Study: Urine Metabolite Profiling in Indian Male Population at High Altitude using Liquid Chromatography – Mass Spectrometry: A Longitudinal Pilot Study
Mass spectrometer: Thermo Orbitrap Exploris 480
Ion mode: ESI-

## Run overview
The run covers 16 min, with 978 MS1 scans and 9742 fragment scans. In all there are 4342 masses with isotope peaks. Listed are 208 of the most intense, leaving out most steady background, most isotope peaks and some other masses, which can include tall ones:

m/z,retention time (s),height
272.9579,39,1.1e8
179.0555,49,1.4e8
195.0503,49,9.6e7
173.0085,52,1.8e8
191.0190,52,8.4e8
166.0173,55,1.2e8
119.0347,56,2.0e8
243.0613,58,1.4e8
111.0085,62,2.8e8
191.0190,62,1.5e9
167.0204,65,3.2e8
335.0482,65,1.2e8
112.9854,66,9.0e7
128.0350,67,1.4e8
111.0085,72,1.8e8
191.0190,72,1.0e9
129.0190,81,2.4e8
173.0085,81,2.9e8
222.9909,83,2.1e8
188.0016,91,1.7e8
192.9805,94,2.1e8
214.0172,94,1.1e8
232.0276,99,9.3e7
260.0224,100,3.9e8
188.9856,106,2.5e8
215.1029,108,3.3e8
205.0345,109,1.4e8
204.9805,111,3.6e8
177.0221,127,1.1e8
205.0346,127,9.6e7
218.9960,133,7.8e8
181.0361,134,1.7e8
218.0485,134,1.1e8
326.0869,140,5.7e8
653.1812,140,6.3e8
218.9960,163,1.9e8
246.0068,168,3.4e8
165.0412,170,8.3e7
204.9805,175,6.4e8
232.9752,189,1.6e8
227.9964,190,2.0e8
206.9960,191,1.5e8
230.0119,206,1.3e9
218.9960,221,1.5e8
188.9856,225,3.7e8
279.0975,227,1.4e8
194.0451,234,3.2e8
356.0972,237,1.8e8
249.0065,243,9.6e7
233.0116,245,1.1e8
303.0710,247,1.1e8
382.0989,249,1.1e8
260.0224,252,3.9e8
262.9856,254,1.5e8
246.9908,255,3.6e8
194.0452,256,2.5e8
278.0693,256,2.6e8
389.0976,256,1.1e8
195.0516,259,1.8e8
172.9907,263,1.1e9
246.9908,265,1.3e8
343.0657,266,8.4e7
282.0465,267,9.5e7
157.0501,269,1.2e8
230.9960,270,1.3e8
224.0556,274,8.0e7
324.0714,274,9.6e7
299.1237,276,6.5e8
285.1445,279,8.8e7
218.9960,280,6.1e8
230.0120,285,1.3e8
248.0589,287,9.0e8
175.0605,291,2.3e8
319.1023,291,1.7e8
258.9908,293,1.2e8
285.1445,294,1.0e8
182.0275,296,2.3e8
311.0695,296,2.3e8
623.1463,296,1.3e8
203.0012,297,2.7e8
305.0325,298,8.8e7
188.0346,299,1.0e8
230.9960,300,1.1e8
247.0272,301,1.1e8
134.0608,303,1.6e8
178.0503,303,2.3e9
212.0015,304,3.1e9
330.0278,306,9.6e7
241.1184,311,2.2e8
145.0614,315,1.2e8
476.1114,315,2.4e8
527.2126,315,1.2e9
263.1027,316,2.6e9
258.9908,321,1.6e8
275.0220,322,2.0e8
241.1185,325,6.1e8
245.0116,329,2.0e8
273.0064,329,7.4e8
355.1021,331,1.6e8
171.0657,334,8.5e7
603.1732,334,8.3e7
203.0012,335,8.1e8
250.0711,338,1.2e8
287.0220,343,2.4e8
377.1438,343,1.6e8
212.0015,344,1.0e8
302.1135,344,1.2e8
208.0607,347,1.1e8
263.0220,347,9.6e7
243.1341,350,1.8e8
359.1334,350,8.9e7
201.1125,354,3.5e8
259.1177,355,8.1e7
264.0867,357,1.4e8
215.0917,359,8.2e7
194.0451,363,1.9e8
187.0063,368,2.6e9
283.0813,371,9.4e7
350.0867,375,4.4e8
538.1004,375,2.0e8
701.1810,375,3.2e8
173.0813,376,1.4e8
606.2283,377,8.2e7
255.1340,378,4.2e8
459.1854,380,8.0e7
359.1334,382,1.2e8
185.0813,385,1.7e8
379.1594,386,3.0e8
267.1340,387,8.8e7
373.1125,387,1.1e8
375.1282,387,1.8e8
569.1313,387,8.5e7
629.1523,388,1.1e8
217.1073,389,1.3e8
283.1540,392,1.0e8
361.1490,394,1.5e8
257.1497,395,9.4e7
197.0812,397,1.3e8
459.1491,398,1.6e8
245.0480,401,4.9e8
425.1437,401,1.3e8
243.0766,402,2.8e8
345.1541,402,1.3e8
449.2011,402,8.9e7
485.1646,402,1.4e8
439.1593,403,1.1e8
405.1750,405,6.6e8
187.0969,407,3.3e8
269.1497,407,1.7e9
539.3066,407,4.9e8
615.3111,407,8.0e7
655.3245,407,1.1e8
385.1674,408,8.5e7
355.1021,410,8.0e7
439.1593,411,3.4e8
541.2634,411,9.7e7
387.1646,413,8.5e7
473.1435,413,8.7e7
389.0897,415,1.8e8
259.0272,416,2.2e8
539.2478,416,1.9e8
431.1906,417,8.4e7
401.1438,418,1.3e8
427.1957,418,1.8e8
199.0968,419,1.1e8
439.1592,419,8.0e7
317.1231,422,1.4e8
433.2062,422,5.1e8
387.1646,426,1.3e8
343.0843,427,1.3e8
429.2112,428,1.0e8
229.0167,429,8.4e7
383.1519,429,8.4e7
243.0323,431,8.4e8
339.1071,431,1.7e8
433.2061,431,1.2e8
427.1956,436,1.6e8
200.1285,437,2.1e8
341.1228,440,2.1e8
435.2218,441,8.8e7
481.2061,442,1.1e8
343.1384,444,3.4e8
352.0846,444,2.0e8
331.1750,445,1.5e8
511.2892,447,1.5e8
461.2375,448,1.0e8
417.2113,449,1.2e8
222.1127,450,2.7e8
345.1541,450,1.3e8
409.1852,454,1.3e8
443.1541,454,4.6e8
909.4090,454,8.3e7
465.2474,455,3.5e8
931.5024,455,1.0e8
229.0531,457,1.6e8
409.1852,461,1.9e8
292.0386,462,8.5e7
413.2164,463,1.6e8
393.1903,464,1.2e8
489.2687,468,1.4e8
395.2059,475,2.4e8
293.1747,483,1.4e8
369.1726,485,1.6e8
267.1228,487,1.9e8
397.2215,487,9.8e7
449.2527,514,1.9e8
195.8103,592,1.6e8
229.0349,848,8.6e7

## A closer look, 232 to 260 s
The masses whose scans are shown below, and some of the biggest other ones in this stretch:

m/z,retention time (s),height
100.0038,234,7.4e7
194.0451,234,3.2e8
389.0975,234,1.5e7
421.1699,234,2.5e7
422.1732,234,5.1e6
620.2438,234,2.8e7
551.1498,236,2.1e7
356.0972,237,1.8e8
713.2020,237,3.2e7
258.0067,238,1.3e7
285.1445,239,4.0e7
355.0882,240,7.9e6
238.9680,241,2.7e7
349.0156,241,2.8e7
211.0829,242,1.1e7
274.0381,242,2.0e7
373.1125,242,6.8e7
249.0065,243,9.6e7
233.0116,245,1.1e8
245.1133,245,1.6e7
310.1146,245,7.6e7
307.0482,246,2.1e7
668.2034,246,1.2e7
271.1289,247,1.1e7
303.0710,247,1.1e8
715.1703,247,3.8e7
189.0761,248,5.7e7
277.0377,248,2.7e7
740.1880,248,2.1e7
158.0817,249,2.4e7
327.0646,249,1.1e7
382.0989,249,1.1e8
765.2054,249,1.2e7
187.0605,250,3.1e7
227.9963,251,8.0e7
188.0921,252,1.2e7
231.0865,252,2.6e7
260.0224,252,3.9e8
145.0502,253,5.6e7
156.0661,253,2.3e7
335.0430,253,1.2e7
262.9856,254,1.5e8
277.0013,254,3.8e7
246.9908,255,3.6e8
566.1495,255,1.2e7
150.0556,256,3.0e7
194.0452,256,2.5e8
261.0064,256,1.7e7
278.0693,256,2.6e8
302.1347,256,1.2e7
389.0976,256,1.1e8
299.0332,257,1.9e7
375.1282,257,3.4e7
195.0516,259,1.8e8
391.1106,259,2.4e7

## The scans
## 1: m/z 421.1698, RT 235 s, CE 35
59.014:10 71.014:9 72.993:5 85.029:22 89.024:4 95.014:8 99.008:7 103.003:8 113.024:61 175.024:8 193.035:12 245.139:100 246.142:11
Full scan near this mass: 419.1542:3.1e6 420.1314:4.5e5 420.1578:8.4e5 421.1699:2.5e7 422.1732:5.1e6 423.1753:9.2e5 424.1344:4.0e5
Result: Ion C18H29O11-, likely [M-H]- of C18H30O11; structure open. Confidence 0.90.
Peaks:
- 245.139: C12H21O5- loss of C6H8O6
- 193.035: C6H9O7-
- 175.024: C6H7O6-
- 113.024: C5H5O3-
- 103.003: C3H3O4-
- 99.008: C4H3O3-
- 95.014: C5H3O2-
- 89.024: C3H5O3-
- 85.029: C4H5O2-
- 72.993: C2HO3-
- 71.014: C3H3O2-
- 59.014: C2H3O2-

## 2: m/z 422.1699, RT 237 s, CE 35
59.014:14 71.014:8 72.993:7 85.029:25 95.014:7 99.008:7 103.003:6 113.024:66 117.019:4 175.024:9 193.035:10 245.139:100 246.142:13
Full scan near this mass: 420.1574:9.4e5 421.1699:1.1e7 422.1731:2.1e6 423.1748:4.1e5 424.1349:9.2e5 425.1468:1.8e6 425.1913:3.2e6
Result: Small ions: 113.024 C5H5O3-, 103.003 C3H3O4-, 99.008 C4H3O3-, 95.014 C5H3O2-, 85.029 C4H5O2-, 72.993 C2HO3-, 71.014 C3H3O2-, 59.014 C2H3O2-. Commonly read as 113.024 (hexuronic acid or hexose fragment), though other structures fit.

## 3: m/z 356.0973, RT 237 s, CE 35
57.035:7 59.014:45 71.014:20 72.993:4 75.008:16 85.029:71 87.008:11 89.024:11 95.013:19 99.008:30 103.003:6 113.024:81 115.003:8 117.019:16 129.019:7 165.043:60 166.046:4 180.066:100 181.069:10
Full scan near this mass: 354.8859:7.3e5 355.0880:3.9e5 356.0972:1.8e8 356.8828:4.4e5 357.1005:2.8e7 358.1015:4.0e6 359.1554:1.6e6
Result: Ion C15H18NO9-, likely [M-H]- of C15H19NO9; structure open. Confidence 0.99.
Peaks:
- 180.066: C9H10NO3- loss of C6H8O6
- 165.043: C8H7NO3-•
- 129.019: C5H5O4-
- 117.019: C4H5O4-
- 115.003: C4H3O4-
- 113.024: C5H5O3-
- 103.003: C3H3O4-
- 99.008: C4H3O3-
- 95.013: C5H3O2-
- 89.024: C3H5O3-
- 87.008: C3H3O3-
- 85.029: C4H5O2-
- 75.008: C2H3O3-
- 72.993: C2HO3-
- 71.014: C3H3O2-
- 59.014: C2H3O2-
- 57.035: C3H5O-
Candidates for C15H19NO9 [M-H]-, with the chance of each:
- 2-methoxyacetaminophen glucuronide, COc1cc(OC2OC(C(=O)O)C(O)C(O)C2O)ccc1NC(C)=O 7%
- COc1cc(NC(C)=O)ccc1OC1OC(C(=O)O)C(O)C(O)C1O 4%
- none of these 89%

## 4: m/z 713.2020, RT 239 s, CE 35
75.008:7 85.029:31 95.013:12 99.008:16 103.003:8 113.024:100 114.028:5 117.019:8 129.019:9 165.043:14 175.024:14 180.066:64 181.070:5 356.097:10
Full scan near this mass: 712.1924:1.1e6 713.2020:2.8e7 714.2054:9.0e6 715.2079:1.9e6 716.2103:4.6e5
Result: Elutes with scan 3, and together they fit one molecule, C15H19NO9, as [M-H]- there and [2M-H]- here. So this ion is probably C30H37N2O18-.
Peaks:
- 356.097: C15H18NO9-
- 180.066: C9H10NO3-
- 175.024: C6H7O6-
- 165.043: C8H7NO3-•
- 129.019: C5H5O4-
- 117.019: C4H5O4-
- 113.024: C5H5O3-
- 103.003: C3H3O4-
- 99.008: C4H3O3-
- 95.013: C5H3O2-
- 85.029: C4H5O2-
- 75.008: C2H3O3-
Candidates for C15H19NO9 [2M-H]-, with the chance of each:
- COc1cc(NC(C)=O)ccc1OC1OC(C(=O)O)C(O)C(O)C1O 8%
- 2-methoxyacetaminophen glucuronide, COc1cc(OC2OC(C(=O)O)C(O)C(O)C2O)ccc1NC(C)=O 7%
- none of these 85%

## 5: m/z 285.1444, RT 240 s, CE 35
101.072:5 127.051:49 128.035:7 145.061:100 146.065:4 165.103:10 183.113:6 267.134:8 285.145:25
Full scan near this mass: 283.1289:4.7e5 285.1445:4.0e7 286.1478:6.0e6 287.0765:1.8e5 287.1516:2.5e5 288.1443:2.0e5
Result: Ion C13H21N2O5-, likely [M-H]- of C13H22N2O5; structure open. Confidence 1.00. Class: Carboxylic acids and derivatives.
Peaks:
- 285.145: C13H21N2O5- precursor
- 267.134: C13H19N2O4- loss of H2O
- 183.113: C9H15N2O2- loss of C4H6O3
- 165.103: C9H13N2O- loss of C4H8O4
- 145.061: C5H9N2O3- loss of C8H12O2
- 128.035: C5H6NO3- loss of C8H15NO2
- 127.051: C5H7N2O2- loss of C8H14O3
- 101.072: C4H9N2O- loss of C9H12O4

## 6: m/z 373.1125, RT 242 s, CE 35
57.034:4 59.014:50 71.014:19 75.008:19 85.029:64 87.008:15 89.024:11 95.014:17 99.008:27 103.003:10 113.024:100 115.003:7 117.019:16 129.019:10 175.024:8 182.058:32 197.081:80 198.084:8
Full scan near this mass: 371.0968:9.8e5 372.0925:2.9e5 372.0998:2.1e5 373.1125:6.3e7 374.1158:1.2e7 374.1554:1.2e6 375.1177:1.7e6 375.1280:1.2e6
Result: Ion C16H21O10-, likely [M-H]- of C16H22O10; structure open. Confidence 0.99.
Peaks:
- 197.081: C10H13O4- loss of C6H8O6
- 182.058: C9H10O4-•
- 175.024: C6H7O6- loss of C10H14O4
- 129.019: C5H5O4-
- 117.019: C4H5O4-
- 115.003: C4H3O4-
- 113.024: C5H5O3-
- 103.003: C3H3O4-
- 99.008: C4H3O3-
- 95.014: C5H3O2-
- 89.024: C3H5O3-
- 87.008: C3H3O3-
- 85.029: C4H5O2-
- 75.008: C2H3O3-
- 71.014: C3H3O2-
- 59.014: C2H3O2-
- 57.034: C3H5O-

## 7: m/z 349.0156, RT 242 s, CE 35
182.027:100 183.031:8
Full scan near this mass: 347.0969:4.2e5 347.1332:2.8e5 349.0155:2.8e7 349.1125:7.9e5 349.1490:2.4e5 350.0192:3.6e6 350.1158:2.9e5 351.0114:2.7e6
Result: Ion C11H13N2O7S2-, likely [M-H]- of C11H14N2O7S2; structure open. Confidence 0.99. Class: Carboxylic acids and derivatives.
Peaks:
- 182.027: C8H8NO2S- loss of C3H5NO5S
Candidates for C11H14N2O7S2 [M-H]-, with the chance of each:
- CC(=O)Nc1ccc(OS(=O)(=O)O)c(SCC(N)C(=O)O)c1 (in silico) 16%
- NC(CSC(Cc1ccc(OS(=O)(=O)O)cc1)=NO)C(=O)O (in silico) 3%
- none of these 81%

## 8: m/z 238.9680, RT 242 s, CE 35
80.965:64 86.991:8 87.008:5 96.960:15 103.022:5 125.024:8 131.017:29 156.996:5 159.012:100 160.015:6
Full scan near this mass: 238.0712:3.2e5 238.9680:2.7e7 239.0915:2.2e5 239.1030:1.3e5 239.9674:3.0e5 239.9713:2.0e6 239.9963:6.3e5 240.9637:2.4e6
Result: Ion C6H7O6S2-, likely [M-H]- of C6H8O6S2; structure open. Confidence 0.95.
Peaks:
- 159.012: C6H7O3S- loss of SO3
- 156.996: C6H5O3S- loss of H2O3S
- 131.017: C5H7O2S- loss of CO4S
- 125.024: C6H5O3- loss of H2O3S2
- 103.022: C4H7OS- loss of C2O5S
- 96.960: HO4S- loss of C6H6O2S
- 87.008: C3H3O3- loss of C3H4O3S2
- 86.991: C3H3OS- loss of C3H4O5S
- 80.965: HO3S- loss of C6H6O3S

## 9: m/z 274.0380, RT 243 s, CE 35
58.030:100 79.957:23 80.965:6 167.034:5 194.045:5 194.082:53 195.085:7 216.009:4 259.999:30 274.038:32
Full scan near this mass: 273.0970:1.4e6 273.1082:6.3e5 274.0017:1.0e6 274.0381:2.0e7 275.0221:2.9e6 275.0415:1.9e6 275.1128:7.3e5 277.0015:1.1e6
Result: Ion C10H12NO6S-, likely [M-H]- of C10H13NO6S; structure open. Confidence 1.00.
Peaks:
- 274.038: C10H12NO6S- precursor
- 194.082: C10H12NO3- loss of SO3
- 194.045: C9H8NO4- loss of CH4O2S
- 167.034: C8H7O4- loss of C2H5NO2S
- 80.965: HO3S- loss of C10H11NO3
- 58.030: C2H4NO-
Candidates for C10H13NO6S [M-H]-, with the chance of each:
- COc1cc(CNC(C)=O)ccc1OS(=O)(=O)O (in silico) 15%
- none of these 85%

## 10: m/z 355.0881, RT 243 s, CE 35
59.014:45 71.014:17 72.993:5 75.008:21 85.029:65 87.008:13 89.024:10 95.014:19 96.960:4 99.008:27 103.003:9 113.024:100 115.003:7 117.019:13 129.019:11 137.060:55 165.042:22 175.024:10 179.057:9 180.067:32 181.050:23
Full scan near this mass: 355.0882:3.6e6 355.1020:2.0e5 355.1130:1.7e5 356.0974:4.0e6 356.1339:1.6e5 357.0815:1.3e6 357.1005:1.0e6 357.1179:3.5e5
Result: Candidate ion formulas, none certain: C13H15N4O8-, score 0.77. Assuming C13H15N4O8-: fragment formulas: 181.050 C9H9O4-, 180.067 C9H10NO3-, 179.057 C7H7N4O2-, 175.024 C6H7O6-, 137.060 C8H9O2-, 129.019 C5H5O4-, 117.019 C4H5O4-, 115.003 C4H3O4-, 113.024 C5H5O3-, 103.003 C3H3O4-, 99.008 C4H3O3-, 95.014 C5H3O2-, 89.024 C3H5O3-, 87.008 C3H3O3-, 85.029 C4H5O2-, 75.008 C2H3O3-, 72.993 C2HO3-, 71.014 C3H3O2-, 59.014 C2H3O2-. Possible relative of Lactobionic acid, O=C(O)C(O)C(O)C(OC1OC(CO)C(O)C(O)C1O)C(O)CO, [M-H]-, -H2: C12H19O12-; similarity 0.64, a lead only.

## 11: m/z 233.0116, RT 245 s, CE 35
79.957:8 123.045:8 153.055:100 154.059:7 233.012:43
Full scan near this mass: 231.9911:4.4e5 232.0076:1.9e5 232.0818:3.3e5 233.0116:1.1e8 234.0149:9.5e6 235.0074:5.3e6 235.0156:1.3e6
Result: Ion C8H9O6S-, likely [M-H]- of C8H10O6S; structure open. Confidence 1.00.
Peaks:
- 233.012: C8H9O6S- precursor
- 153.055: C8H9O3- loss of SO3
- 123.045: C7H7O2- loss of CH2O4S
Candidates for C8H10O6S [M-H]-, with the chance of each:
- Hydroxy Tyrosol 4-Sulfate, O=S(=O)(O)Oc1ccc(CCO)cc1O 9%
- Hydroxytyrosol 3'-sulfate, O=S(=O)(O)Oc1cc(CCO)ccc1O 6%
- none of these 85%

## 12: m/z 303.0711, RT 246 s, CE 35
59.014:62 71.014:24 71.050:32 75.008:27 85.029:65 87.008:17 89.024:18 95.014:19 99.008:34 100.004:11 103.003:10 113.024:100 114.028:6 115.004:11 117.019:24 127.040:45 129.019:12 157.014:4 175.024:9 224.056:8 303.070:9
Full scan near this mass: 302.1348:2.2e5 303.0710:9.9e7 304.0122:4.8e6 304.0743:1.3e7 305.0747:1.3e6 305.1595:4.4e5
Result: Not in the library, but it fragments like Phenyl glucuronide (O=C(O)C1OC(Oc2ccccc2)C(O)C(O)C1O) offset by +34.0055 = +H2O2. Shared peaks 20, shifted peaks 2. That gives C12H16O9 ([M-H]-). Suggests two hydroxyls across a double bond.
Peaks:
- 303.070: C12H15O9- precursor
- 175.024: C6H7O6- loss of C6H8O3
- 157.014: C6H5O5- loss of C6H10O4
- 129.019: C5H5O4- loss of C7H10O5
- 127.040: C6H7O3- loss of C6H8O6
- 117.019: C4H5O4- loss of C8H10O5
- 115.004: C4H3O4- loss of C8H12O5
- 113.024: C5H5O3- loss of C7H10O6
- 103.003: C3H3O4-
- 99.008: C4H3O3-
- 95.014: C5H3O2-
- 89.024: C3H5O3-
- 87.008: C3H3O3-
- 85.029: C4H5O2-
- 75.008: C2H3O3-
- 71.014: C3H3O2-
- 59.014: C2H3O2-

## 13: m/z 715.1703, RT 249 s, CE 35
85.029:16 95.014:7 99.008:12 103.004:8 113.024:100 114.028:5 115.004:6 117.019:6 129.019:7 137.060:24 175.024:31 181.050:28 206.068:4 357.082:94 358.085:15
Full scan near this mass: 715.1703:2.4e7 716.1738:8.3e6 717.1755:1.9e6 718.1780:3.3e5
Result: Ion formula C30H35O20-; adduct and structure open. Confidence 1.00.
Peaks:
- 357.082: C15H17O10-
- 181.050: C9H9O4-
- 175.024: C6H7O6-
- 137.060: C8H9O2-
- 129.019: C5H5O4-
- 117.019: C4H5O4-
- 115.004: C4H3O4-
- 113.024: C5H5O3-
- 103.004: C3H3O4-
- 99.008: C4H3O3-
- 95.014: C5H3O2-
- 85.029: C4H5O2-

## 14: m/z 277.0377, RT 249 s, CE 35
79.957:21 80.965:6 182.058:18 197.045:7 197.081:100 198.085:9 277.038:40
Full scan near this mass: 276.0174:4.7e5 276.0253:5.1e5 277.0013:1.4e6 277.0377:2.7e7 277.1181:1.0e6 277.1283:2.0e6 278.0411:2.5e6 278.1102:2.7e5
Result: Ion C10H13O7S-, likely [M-H]- of C10H14O7S; structure open. Confidence 0.98. Class: Organic sulfuric acids and derivatives.
Peaks:
- 277.038: C10H13O7S- precursor
- 197.081: C10H13O4- loss of SO3
- 197.045: C9H9O5- loss of CH4O2S
- 182.058: C9H10O4-•
- 80.965: HO3S- loss of C10H12O4

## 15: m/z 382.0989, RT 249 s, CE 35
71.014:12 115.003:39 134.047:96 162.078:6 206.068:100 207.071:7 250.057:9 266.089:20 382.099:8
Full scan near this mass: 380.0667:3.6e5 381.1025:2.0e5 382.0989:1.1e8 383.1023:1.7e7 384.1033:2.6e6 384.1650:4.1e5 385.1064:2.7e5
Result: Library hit: S-N6-succinyladenosine; C14H17N5O8; [M-H]-; O=C(O)CC(Nc1ncnc2c1ncn2C1OC(CO)C(O)C1O)C(=O)O.
Peaks:
- 382.099: C14H16N5O8- precursor
- 266.089: C10H12N5O4- (*Nc1ncnc2c1ncn2C1OC(CO)C(O)C1O)
- 250.057: C9H8N5O4- (*n1cnc2c(NC(CC(=O)O)C(=O)O)ncnc21)
- 206.068: C8H8N5O2- loss of C6H8O6
- 162.078: C7H8N5-
- 134.047: C5H4N5- deprotonated adenine
- 115.003: C4H3O4- (*C(CC(=O)O)C(=O)O)
- 71.014: C3H3O2-

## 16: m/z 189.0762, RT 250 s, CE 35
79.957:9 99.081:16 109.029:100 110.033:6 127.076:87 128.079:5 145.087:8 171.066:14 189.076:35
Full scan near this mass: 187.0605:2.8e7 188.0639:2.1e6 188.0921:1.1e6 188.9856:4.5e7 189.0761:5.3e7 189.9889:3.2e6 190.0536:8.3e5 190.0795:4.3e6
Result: Ion formula C8H13O5-; adduct and structure open. Confidence 1.00.
Peaks:
- 189.076: C8H13O5- precursor
- 171.066: C8H11O4- loss of H2O
- 145.087: C7H13O3- loss of CO2
- 127.076: C7H11O2- loss of CH2O3
- 109.029: C6H5O2-
- 99.081: C6H11O- loss of C2H2O4

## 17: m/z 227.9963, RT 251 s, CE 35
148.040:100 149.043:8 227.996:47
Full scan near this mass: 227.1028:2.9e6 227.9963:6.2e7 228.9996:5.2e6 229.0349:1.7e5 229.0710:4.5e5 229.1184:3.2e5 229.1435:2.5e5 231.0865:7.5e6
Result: Ion C8H6NO5S-, likely [M-H]- of C8H7NO5S; structure open. Confidence 0.99.
Peaks:
- 227.996: C8H6NO5S- precursor
- 148.040: C8H6NO2- loss of SO3
Candidates for C8H7NO5S [M-H]-, with the chance of each:
- (2-oxo-1,3-dihydroindol-5-yl) hydrogen sulfate, O=C1Cc2cc(OS(=O)(=O)O)ccc2N1 24%
- (5-hydroxy-1H-indol-6-yl) hydrogen sulfate, O=S(=O)(O)Oc1cc2[nH]ccc2cc1O 6%
- 5,6-dihydroxyindole-1-sulfonic acid, O=S(=O)(O)n1ccc2cc(O)c(O)cc21 5%
- none of these 65%

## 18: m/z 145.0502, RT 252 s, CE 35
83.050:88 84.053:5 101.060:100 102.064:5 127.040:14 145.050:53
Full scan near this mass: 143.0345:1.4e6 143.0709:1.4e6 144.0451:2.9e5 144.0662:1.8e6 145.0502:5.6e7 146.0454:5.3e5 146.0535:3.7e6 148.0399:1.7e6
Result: Ion formula C6H9O4-; adduct and structure open. Confidence 1.00.
Peaks:
- 145.050: C6H9O4- precursor
- 127.040: C6H7O3- loss of H2O
- 101.060: C5H9O2- loss of CO2
- 83.050: C5H7O- loss of CH2O3

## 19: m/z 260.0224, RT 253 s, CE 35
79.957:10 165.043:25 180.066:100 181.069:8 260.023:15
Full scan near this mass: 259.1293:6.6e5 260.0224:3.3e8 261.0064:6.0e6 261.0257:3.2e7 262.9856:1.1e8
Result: Ion formula C9H10NO6S-; adduct and structure open. Confidence 1.00.
Peaks:
- 260.023: C9H10NO6S- precursor
- 180.066: C9H10NO3- loss of SO3
- 165.043: C8H7NO3-•

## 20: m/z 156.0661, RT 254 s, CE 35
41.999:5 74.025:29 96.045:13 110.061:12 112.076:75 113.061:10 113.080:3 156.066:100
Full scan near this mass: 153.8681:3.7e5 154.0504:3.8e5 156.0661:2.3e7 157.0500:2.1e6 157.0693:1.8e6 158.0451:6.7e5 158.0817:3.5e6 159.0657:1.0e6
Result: Ion formula C7H10NO3-; adduct and structure open. Confidence 1.00.
Peaks:
- 156.066: C7H10NO3- precursor
- 113.061: C6H9O2- loss of HNCO
- 112.076: C6H10NO- loss of CO2
- 110.061: C6H8NO- loss of CH2O2
- 96.045: C5H6NO- loss of C2H4O2
- 74.025: C2H4NO2- loss of C5H6O
- 41.999: CNO- loss of C6H10O2

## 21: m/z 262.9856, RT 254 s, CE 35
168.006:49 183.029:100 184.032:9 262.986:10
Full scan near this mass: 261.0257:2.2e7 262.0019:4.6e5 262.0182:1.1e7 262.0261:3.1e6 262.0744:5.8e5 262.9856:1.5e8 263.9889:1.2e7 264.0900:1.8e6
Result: Ion C8H7O8S-, likely [M-H]- of C8H8O8S; structure open. Confidence 0.99.
Peaks:
- 262.986: C8H7O8S- precursor
- 183.029: C8H7O5- loss of SO3
- 168.006: C7H4O5-•
Candidates for C8H8O8S [M-H]-, with the chance of each:
- 3-hydroxy-5-methoxy-4-(sulfooxy)benzoic acid, COc1cc(C(=O)O)cc(O)c1OS(=O)(=O)O 30%
- Methylgallic O-sulfate, COc1c(O)cc(C(=O)O)cc1OS(=O)(=O)O 19%
- 4-hydroxy-3-methoxy-5-sulfooxybenzoic acid, COc1cc(C(=O)O)cc(OS(=O)(=O)O)c1O 11%
- none of these 40%

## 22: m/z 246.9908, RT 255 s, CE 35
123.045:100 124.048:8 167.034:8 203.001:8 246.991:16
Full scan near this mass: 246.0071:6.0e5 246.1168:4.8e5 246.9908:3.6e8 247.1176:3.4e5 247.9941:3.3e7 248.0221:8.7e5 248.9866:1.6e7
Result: Ion C8H7O7S-, likely [M-H]- of C8H8O7S; structure open. Confidence 1.00.
Peaks:
- 246.991: C8H7O7S- precursor
- 203.001: C7H7O5S- loss of CO2
- 167.034: C8H7O4- loss of SO3
- 123.045: C7H7O2- loss of CO5S
Candidates for C8H8O7S [M-H]-, with the chance of each:
- 2-[4-hydroxy-3-(sulfooxy)phenyl]acetic acid, O=C(O)Cc1ccc(O)c(OS(=O)(=O)O)c1 13%
- Sulfonyloxydihydroxyphenylacetic acid, O=C(O)Cc1ccc(OS(=O)(=O)O)c(O)c1 9%
- none of these 78%

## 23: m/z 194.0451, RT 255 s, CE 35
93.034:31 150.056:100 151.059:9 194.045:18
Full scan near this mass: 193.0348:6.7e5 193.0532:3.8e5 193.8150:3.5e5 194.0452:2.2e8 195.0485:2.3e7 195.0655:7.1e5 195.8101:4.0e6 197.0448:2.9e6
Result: Ion formula C9H8NO4-; adduct and structure open. Confidence 1.00.
Peaks:
- 194.045: C9H8NO4- precursor
- 150.056: C8H8NO2- loss of CO2
- 93.034: C6H5O- loss of C3H3NO3

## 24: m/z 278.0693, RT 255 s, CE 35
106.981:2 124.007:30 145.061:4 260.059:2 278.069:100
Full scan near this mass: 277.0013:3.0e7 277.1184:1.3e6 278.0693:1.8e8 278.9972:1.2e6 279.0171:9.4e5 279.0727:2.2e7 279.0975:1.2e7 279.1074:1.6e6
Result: Ion C10H16NO6S-, likely [M-H]- of C10H17NO6S; structure open. Confidence 0.99.
Peaks:
- 278.069: C10H16NO6S- precursor
- 260.059: C10H14NO5S- loss of H2O
- 124.007: C2H6NO3S- loss of C8H10O3
- 106.981: C2H3O3S- loss of C8H13NO3

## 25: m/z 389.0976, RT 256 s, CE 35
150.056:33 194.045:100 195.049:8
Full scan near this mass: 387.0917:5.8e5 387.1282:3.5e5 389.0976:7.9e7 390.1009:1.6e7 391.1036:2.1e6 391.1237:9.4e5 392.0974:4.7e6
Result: Ion formula C18H17N2O8-; adduct and structure open. Confidence 1.00.
Peaks:
- 194.045: C9H8NO4- loss of C9H9NO4
- 150.056: C8H8NO2-

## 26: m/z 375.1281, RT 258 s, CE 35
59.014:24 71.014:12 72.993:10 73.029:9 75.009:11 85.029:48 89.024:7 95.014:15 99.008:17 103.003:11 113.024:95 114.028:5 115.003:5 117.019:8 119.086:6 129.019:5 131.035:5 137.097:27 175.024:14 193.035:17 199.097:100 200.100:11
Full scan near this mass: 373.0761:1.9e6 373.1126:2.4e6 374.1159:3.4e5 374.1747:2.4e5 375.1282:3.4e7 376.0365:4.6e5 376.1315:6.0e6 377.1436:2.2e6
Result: Ion C16H23O10-, likely [M-H]- of C16H24O10; structure open. Confidence 0.97.
Peaks:
- 199.097: C10H15O4- loss of C6H8O6
- 193.035: C6H9O7- loss of C10H14O3
- 175.024: C6H7O6-
- 137.097: C9H13O-
- 131.035: C5H7O4-
- 129.019: C5H5O4-
- 119.086: C9H11-
- 117.019: C4H5O4-
- 115.003: C4H3O4-
- 113.024: C5H5O3-
- 103.003: C3H3O4-
- 99.008: C4H3O3-
- 95.014: C5H3O2-
- 89.024: C3H5O3-
- 85.029: C4H5O2-
- 75.009: C2H3O3-
- 73.029: C3H5O2-
- 72.993: C2HO3-
- 71.014: C3H3O2-
- 59.014: C2H3O2-

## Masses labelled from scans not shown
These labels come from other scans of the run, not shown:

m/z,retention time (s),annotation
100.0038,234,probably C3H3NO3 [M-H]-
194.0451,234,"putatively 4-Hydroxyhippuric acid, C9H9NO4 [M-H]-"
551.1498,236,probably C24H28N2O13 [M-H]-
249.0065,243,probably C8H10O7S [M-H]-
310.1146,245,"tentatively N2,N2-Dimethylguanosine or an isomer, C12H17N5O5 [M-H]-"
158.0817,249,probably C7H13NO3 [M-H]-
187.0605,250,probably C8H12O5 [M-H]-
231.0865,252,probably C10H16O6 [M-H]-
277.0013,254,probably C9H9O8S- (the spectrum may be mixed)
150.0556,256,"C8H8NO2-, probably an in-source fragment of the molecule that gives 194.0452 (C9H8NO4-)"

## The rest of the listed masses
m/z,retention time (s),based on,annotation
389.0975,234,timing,probably [2M-H]- of the molecule that gives 194.0451 (putatively 4-Hydroxyhippuric acid)
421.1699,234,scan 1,probably C18H30O11 [M-H]-
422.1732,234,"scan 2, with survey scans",probably an isotope peak of 421.1699
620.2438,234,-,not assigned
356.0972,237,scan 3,probably C15H19NO9 [M-H]-
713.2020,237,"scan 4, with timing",probably [2M-H]- of the molecule that gives 356.0972 (C15H19NO9)
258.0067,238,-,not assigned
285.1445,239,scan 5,probably C13H22N2O5 [M-H]-
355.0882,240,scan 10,not assigned
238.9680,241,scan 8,probably C6H8O6S2 [M-H]-
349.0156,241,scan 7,probably C11H14N2O7S2 [M-H]-
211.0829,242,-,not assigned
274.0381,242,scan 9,probably C10H13NO6S [M-H]-
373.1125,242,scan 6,probably C16H22O10 [M-H]-
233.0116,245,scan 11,probably C8H10O6S [M-H]-
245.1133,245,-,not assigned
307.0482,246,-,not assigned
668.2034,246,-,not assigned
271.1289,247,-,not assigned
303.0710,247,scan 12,probably C12H16O9 [M-H]-
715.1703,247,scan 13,C30H35O20-
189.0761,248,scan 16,C8H13O5-
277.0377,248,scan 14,probably C10H14O7S [M-H]-
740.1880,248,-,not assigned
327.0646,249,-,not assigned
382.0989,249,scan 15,"putatively S-N6-succinyladenosine, C14H17N5O8 [M-H]-"
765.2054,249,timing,probably [2M-H]- of the molecule that gives 382.0989 (putatively S-N6-succinyladenosine)
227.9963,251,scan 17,probably C8H7NO5S [M-H]-
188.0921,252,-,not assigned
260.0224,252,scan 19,C9H10NO6S-
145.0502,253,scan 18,C6H9O4-
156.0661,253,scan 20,C7H10NO3-
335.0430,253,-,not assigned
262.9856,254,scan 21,probably C8H8O8S [M-H]-
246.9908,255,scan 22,probably C8H8O7S [M-H]-
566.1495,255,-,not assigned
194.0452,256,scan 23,C9H8NO4-
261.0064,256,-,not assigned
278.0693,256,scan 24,probably C10H17NO6S [M-H]-
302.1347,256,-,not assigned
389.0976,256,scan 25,C18H17N2O8-
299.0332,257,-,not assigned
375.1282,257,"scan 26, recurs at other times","probably C16H24O10 [M-H]- (perhaps background, or a peak's tail)"
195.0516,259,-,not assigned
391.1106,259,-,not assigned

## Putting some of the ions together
- At 234 s, 2 masses probably come from one molecule, putatively 4-Hydroxyhippuric acid (C9H9NO4): 194.0451 [M-H]- and 389.0975 [2M-H]-.
- At 237 s, 2 masses probably come from one molecule, C15H19NO9: 356.0972 [M-H]- and 713.2020 [2M-H]-.
- At 249 s, 2 masses probably come from one molecule, putatively S-N6-succinyladenosine (C14H17N5O8): 382.0989 [M-H]- and 765.2054 [2M-H]-.